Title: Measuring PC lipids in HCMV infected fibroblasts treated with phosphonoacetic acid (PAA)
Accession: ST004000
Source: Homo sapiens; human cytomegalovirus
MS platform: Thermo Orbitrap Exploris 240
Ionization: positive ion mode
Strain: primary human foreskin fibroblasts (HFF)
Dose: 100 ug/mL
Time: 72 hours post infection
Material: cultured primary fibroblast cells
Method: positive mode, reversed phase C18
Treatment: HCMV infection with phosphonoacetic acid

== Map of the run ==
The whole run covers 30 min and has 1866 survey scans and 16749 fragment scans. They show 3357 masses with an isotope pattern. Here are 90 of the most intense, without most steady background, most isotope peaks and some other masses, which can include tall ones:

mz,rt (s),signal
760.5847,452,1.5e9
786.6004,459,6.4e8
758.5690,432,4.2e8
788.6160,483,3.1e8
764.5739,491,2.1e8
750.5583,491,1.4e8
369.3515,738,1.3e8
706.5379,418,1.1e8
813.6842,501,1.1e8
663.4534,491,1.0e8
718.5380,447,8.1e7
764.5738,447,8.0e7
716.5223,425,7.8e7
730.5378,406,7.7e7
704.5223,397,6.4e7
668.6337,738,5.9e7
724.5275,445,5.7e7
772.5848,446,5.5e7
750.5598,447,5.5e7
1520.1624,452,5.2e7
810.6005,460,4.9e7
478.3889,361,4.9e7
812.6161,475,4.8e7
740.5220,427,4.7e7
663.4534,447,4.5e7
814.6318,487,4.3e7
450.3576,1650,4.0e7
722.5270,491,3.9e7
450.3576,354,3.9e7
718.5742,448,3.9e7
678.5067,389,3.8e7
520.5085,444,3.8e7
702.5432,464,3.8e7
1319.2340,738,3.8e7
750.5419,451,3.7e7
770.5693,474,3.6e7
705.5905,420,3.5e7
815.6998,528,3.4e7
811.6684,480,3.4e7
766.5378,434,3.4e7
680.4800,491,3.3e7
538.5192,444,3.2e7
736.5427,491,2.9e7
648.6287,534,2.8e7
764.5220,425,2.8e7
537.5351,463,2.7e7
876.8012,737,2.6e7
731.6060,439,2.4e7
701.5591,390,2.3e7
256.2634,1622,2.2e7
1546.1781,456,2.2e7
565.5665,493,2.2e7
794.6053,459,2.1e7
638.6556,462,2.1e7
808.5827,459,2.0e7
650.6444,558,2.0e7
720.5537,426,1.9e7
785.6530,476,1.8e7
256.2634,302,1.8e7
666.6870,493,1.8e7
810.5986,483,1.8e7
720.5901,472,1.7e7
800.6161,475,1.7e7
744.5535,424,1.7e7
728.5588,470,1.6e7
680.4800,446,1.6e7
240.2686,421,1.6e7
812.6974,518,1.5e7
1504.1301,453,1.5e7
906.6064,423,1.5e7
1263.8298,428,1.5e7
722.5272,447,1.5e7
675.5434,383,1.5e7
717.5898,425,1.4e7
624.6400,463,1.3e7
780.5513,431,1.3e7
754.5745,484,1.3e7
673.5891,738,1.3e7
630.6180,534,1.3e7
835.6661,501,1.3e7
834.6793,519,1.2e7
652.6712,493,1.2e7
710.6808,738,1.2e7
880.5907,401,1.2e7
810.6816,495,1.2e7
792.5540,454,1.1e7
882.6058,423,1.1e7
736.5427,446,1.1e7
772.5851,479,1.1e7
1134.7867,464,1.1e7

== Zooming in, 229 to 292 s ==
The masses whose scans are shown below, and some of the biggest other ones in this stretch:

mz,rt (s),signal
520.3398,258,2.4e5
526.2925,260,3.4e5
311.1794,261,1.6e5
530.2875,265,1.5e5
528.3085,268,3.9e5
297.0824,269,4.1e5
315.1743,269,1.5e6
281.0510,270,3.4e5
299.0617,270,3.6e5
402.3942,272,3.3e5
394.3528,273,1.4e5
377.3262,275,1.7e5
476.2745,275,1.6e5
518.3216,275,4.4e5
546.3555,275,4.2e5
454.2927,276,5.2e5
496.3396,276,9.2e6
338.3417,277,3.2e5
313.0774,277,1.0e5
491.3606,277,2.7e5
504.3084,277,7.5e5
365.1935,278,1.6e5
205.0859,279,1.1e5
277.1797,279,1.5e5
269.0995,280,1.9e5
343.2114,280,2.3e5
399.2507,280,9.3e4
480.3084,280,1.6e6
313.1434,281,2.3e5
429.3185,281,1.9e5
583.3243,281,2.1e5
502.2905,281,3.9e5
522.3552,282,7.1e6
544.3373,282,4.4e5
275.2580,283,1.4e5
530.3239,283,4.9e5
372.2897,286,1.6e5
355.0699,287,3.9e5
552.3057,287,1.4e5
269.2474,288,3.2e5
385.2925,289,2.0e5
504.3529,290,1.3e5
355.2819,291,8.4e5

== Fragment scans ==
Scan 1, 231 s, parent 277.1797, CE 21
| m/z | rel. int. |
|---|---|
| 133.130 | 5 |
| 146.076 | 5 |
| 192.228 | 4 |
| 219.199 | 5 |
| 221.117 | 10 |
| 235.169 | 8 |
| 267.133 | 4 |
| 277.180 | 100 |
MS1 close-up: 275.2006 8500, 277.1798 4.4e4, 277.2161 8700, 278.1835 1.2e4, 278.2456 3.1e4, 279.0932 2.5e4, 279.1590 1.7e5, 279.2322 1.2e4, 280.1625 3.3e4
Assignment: Ion formula probably C17H25O3+.

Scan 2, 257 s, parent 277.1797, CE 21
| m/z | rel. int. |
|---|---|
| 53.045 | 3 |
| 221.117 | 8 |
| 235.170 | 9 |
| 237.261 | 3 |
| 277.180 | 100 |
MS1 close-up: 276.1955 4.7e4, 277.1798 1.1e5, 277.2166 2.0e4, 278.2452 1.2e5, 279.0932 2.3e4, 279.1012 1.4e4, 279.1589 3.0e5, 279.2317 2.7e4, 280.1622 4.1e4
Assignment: The ion is C17H25O3+.
Peaks: 221.117: C13H17O3+ (C4H8 lost); 235.170: C15H23O2+ (C2H2O lost); 277.180: C17H25O3+ precursor

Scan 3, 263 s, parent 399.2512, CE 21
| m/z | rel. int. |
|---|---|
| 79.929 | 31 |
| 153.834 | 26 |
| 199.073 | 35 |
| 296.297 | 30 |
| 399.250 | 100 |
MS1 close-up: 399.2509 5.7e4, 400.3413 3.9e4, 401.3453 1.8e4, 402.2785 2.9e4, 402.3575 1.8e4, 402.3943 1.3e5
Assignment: [M+H]+ of C18H39O7P; best candidate, uncertain: Tri(butoxyethyl)phosphate, CCCCOCCOP(=O)(OCCOCCCC)OCCOCCCC.

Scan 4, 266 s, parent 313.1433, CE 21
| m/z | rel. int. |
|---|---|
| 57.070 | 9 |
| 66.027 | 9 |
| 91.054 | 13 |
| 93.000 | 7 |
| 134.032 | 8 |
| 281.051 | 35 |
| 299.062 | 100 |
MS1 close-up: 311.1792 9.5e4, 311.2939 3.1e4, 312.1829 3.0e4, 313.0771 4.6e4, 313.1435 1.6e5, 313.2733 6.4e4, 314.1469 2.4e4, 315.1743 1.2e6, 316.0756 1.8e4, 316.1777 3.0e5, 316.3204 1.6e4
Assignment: No annotation.

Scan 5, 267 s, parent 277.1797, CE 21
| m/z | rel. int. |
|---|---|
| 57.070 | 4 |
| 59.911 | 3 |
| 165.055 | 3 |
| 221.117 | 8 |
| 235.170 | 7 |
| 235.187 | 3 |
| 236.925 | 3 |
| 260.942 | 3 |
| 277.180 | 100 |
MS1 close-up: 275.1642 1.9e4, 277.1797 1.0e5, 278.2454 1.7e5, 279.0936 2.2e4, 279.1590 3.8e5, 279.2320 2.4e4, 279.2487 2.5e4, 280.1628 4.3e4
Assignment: Ion formula probably C17H25O3+.
Peaks: 57.070: C4H9+; 165.055: C9H9O3+; 221.117: C13H17O3+ (C4H8 lost); 235.170: C15H23O2+ (C2H2O lost); 277.180: C17H25O3+ precursor
Ranked candidates for C17H24O3 [M+H]+: 5,6-dibutoxy-2,3-dihydroinden-1-one, CCCCOc1cc2c(cc1OCCCC)C(=O)CC2: 0.14; (2,6-ditert-butyl-4-formylphenyl) acetate, CC(=O)Oc1c(C(C)(C)C)cc(C=O)cc1C(C)(C)C: 0.06; CC(C)(C)OC(=O)C=C(O)c1ccc(C(C)(C)C)cc1: 0.04; not listed: 0.76

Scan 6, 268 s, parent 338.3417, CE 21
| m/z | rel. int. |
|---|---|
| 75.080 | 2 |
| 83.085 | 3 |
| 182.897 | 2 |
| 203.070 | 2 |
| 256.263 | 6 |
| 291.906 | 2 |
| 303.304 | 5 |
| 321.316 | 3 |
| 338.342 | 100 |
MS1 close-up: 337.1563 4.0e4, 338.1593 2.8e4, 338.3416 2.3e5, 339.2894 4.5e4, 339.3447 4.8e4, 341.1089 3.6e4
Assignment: Ion formula probably C22H44NO+.
Peaks: 75.080: C4H11O+; 83.085: C6H11+; 256.263: C16H34NO+ (C6H10 lost); 303.304: C22H39+ (H2O + NH3 lost); 321.316: C22H41O+ (NH3 lost); 338.342: C22H44NO+ precursor
Ranked candidates for C22H43NO [M+H]+: N-cyclohexylhexadecanamide, CCCCCCCCCCCCCCCC(=O)NC1CCCCC1: 0.14; not listed: 0.86

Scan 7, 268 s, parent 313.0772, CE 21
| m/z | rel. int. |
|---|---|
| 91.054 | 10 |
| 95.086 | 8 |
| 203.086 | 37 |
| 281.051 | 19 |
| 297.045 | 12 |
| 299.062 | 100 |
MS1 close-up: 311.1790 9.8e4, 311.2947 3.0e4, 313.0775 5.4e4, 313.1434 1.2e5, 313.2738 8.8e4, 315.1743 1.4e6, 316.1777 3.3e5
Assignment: Not annotated. The spectrum may be mixed.

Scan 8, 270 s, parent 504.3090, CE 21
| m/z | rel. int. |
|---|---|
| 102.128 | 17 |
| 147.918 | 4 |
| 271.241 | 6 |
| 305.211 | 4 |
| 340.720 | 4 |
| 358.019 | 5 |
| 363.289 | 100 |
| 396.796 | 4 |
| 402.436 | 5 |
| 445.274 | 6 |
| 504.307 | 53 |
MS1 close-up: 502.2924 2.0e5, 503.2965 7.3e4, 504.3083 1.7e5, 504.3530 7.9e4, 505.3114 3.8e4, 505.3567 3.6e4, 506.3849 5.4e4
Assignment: [M+H]+ of LPE 20:3, C25H46NO7P (rule-based lipid annotation).
Peaks: 102.128: C6H16N+; 271.241: C20H31+; 305.211: C19H29O3+; 363.289: C23H39O3+; 504.307: C25H47NO7P+ precursor

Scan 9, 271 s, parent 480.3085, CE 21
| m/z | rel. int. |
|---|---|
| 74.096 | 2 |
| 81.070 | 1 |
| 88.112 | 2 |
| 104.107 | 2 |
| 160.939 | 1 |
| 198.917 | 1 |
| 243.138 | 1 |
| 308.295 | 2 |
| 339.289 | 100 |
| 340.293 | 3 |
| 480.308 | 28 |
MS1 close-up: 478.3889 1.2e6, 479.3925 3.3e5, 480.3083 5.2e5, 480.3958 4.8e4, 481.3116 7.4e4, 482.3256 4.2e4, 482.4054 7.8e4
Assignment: LPE 18:1, C23H46NO7P, [M+H]+; lysophosphatidylethanolamine by its class-specific fragments.
Peaks: 339.289: C21H39O3+; 480.308: C23H47NO7P+ precursor

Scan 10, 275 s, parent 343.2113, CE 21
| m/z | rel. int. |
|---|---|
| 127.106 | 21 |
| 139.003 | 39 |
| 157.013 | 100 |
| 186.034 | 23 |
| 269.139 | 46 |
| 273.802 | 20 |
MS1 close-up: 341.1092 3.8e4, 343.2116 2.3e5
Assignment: Ion C18H31O6+, likely [M+H]+ of C18H30O6; structure open. Class: Carboxylic acids and derivatives.
Peaks: 157.013: C6H5O5+; 269.139: C14H21O5+ (C4H10O lost)
Ranked candidates for C18H30O6 [M+H]+: tributyl (Z)-prop-1-ene-1,2,3-tricarboxylate, CCCCOC(=O)C=C(CC(=O)OCCCC)C(=O)OCCCC: 0.42; tributan-2-yl (Z)-prop-1-ene-1,2,3-tricarboxylate, CCC(C)OC(=O)C=C(CC(=O)OC(C)CC)C(=O)OC(C)CC: 0.06; tributyl cyclopropane-1,2,3-tricarboxylate, CCCCOC(=O)C1C(C(=O)OCCCC)C1C(=O)OCCCC: 0.03; tris(2-methylpropyl) cyclopropane-1,2,3-tricarboxylate, CC(C)COC(=O)C1C(C(=O)OCC(C)C)C1C(=O)OCC(C)C: 0.03; not listed: 0.46

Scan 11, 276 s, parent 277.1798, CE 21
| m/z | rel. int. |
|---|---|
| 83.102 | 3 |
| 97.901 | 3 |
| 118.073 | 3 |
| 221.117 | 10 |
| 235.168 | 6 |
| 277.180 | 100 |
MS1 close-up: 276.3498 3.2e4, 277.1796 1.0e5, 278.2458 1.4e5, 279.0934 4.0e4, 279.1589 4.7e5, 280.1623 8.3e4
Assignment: The ion is C17H25O3+.
Peaks: 221.117: C13H17O3+ (C4H8 lost); 235.168: C15H23O2+ (C2H2O lost); 277.180: C17H25O3+ precursor

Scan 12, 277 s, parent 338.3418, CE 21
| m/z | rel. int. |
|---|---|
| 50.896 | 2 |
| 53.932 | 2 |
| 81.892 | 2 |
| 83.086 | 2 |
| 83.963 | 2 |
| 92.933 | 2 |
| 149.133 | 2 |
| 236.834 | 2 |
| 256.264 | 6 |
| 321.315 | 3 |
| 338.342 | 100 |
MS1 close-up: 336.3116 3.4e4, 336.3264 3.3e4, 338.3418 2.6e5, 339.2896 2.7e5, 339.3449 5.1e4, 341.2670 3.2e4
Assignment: Ion formula probably C22H44NO+.
Peaks: 83.086: C6H11+; 149.133: C11H17+; 256.264: C16H34NO+ (C6H10 lost); 321.315: C22H41O+ (NH3 lost); 338.342: C22H44NO+ precursor
Ranked candidates for C22H43NO [M+H]+: N-cyclohexylhexadecanamide, CCCCCCCCCCCCCCCC(=O)NC1CCCCC1: 0.20; not listed: 0.80

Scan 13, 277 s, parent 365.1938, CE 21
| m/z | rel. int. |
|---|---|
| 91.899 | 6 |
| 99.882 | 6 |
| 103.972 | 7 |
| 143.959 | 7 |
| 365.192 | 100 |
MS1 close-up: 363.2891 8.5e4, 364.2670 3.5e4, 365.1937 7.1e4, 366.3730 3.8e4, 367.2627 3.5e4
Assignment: Elutes with scan 10, and together they fit one molecule, C18H30O6, as [M+H]+ there and [M+Na]+ here. The ion is then C18H30NaO6+.

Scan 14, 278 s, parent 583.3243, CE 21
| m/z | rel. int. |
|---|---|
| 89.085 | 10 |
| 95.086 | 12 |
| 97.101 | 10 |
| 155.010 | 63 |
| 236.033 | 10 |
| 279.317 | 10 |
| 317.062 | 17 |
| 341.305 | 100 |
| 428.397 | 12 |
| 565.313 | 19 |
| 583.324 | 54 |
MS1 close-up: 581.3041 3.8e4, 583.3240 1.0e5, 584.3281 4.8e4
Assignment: Probably LPI 18:0, C27H53O12P, as [M+H-H2O]+.
Peaks: 95.086: C7H11+; 97.101: C7H13+; 155.010: C3H8O5P+; 317.062: C9H18O10P+; 341.305: C21H41O3+; 565.313: C27H50O10P+ (H2O lost); 583.324: C27H52O11P+ precursor

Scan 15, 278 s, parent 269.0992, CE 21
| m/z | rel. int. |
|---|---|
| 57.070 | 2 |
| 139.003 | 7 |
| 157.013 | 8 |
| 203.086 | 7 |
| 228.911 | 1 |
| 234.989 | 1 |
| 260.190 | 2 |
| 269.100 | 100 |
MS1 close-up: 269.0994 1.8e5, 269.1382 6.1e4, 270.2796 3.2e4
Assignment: Not annotated.

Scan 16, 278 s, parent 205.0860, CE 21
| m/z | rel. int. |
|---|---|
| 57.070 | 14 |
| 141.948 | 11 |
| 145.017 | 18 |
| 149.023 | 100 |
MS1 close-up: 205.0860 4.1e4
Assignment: The ion is C12H13O3+.
Peaks: 57.070: C4H9+; 149.023: C8H5O3+ (C4H8 lost)

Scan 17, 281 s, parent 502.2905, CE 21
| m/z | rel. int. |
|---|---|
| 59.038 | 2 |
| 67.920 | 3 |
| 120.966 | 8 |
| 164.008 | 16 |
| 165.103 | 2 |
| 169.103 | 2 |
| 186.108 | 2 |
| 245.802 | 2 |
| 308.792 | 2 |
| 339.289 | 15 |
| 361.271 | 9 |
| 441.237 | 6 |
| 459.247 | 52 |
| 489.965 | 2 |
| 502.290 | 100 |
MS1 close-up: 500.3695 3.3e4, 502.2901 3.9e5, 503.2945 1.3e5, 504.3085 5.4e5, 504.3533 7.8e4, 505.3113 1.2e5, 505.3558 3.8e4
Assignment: [M+Na]+ of C23H46NO7P. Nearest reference: LPE 18:1; the fit is partial.
Peaks: 164.008: C2H8NNaO4P+; 339.289: C21H39O3+; 361.271: C21H38NaO3+; 441.237: C21H39NaO6P+ (C2H7NO lost); 459.247: C21H41NaO7P+ (C2H5N lost); 502.290: C23H46NNaO7P+ precursor

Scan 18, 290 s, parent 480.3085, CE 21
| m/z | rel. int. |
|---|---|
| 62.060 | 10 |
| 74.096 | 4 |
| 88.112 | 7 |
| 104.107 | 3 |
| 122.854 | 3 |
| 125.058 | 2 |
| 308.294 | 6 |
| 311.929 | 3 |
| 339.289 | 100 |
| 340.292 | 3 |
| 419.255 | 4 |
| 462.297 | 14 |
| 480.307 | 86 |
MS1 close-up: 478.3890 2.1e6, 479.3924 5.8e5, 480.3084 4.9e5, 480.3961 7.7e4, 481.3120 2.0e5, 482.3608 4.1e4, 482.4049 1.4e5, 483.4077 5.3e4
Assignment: LPE 18:1, C23H46NO7P, [M+H]+; lysophosphatidylethanolamine by its class-specific fragments.
Peaks: 62.060: C2H8NO+; 88.112: C5H14N+; 308.294: C20H38NO+; 339.289: C21H39O3+; 419.255: C21H40O6P+ (C2H7NO lost); 462.297: C23H45NO6P+ (H2O lost); 480.307: C23H47NO7P+ precursor

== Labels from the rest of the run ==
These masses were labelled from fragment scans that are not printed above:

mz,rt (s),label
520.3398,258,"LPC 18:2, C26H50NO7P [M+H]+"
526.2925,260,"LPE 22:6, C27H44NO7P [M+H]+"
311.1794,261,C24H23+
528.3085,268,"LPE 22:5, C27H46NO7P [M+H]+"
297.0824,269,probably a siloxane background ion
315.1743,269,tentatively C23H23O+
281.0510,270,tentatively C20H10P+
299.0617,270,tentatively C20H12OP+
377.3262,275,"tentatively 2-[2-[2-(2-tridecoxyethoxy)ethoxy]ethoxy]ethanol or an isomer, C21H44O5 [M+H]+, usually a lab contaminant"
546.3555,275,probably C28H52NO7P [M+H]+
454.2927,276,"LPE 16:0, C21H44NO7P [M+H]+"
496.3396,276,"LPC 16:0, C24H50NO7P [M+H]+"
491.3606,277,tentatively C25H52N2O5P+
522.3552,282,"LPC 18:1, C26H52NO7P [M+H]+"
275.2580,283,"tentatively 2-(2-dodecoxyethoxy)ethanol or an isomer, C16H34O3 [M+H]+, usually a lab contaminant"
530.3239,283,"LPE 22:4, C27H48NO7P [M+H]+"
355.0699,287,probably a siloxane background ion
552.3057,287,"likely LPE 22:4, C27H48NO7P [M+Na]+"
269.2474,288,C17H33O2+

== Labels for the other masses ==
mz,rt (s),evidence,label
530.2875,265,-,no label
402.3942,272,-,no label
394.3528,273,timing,"probably [M+NH4]+ of the molecule that gives 377.3262 (C21H44O5), usually a lab contaminant"
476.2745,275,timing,probably [M+Na]+ of the molecule that gives 454.2927 (LPE 16:0)
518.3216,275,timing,probably [M+Na]+ of the molecule that gives 496.3396 (LPC 16:0)
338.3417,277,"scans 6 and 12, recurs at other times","tentatively C22H44NO+ (perhaps background, or a peak's tail)"
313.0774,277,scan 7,no label
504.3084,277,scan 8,"LPE 20:3, C25H46NO7P [M+H]+"
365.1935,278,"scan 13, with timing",probably [M+Na]+ of the molecule that gives 343.2114 (C18H30O6)
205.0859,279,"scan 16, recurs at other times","C12H13O3+ (perhaps background, or a peak's tail)"
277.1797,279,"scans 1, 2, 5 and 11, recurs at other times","tentatively C17H25O3+ (perhaps background, or a peak's tail)"
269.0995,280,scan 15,no label
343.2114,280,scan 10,probably C18H30O6 [M+H]+
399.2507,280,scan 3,"tentatively Tri(butoxyethyl)phosphate, C18H39O7P [M+H]+, usually a lab contaminant"
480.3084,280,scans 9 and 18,"LPE 18:1, C23H46NO7P [M+H]+"
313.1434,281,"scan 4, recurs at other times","no label (perhaps background, or a peak's tail)"
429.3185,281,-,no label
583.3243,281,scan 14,"likely LPI 18:0, C27H53O12P [M+H-H2O]+"
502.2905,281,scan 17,"tentatively LPE 18:1 or an isomer, C23H46NO7P [M+Na]+"
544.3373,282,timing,probably [M+Na]+ of the molecule that gives 522.3552 (LPC 18:1)
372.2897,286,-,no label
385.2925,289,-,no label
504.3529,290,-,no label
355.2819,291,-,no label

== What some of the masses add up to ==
- At 275 s, 2 masses probably come from one molecule, tentatively 2-[2-[2-(2-tridecoxyethoxy)ethoxy]ethoxy]ethanol or an isomer (C21H44O5), usually a lab contaminant: 377.3262 [M+H]+ and 394.3528 [M+NH4]+.
- At 276 s, 2 masses probably come from one molecule, LPC 16:0 (C24H50NO7P): 496.3396 [M+H]+ and 518.3216 [M+Na]+.
- At 276 s, 2 masses probably come from one molecule, LPE 16:0 (C21H44NO7P): 454.2927 [M+H]+ and 476.2745 [M+Na]+.
- At 280 s, 2 masses probably come from one molecule, C18H30O6: 343.2114 [M+H]+ and 365.1935 [M+Na]+.
- At 282 s, 2 masses probably come from one molecule, LPC 18:1 (C26H52NO7P): 522.3552 [M+H]+ and 544.3373 [M+Na]+.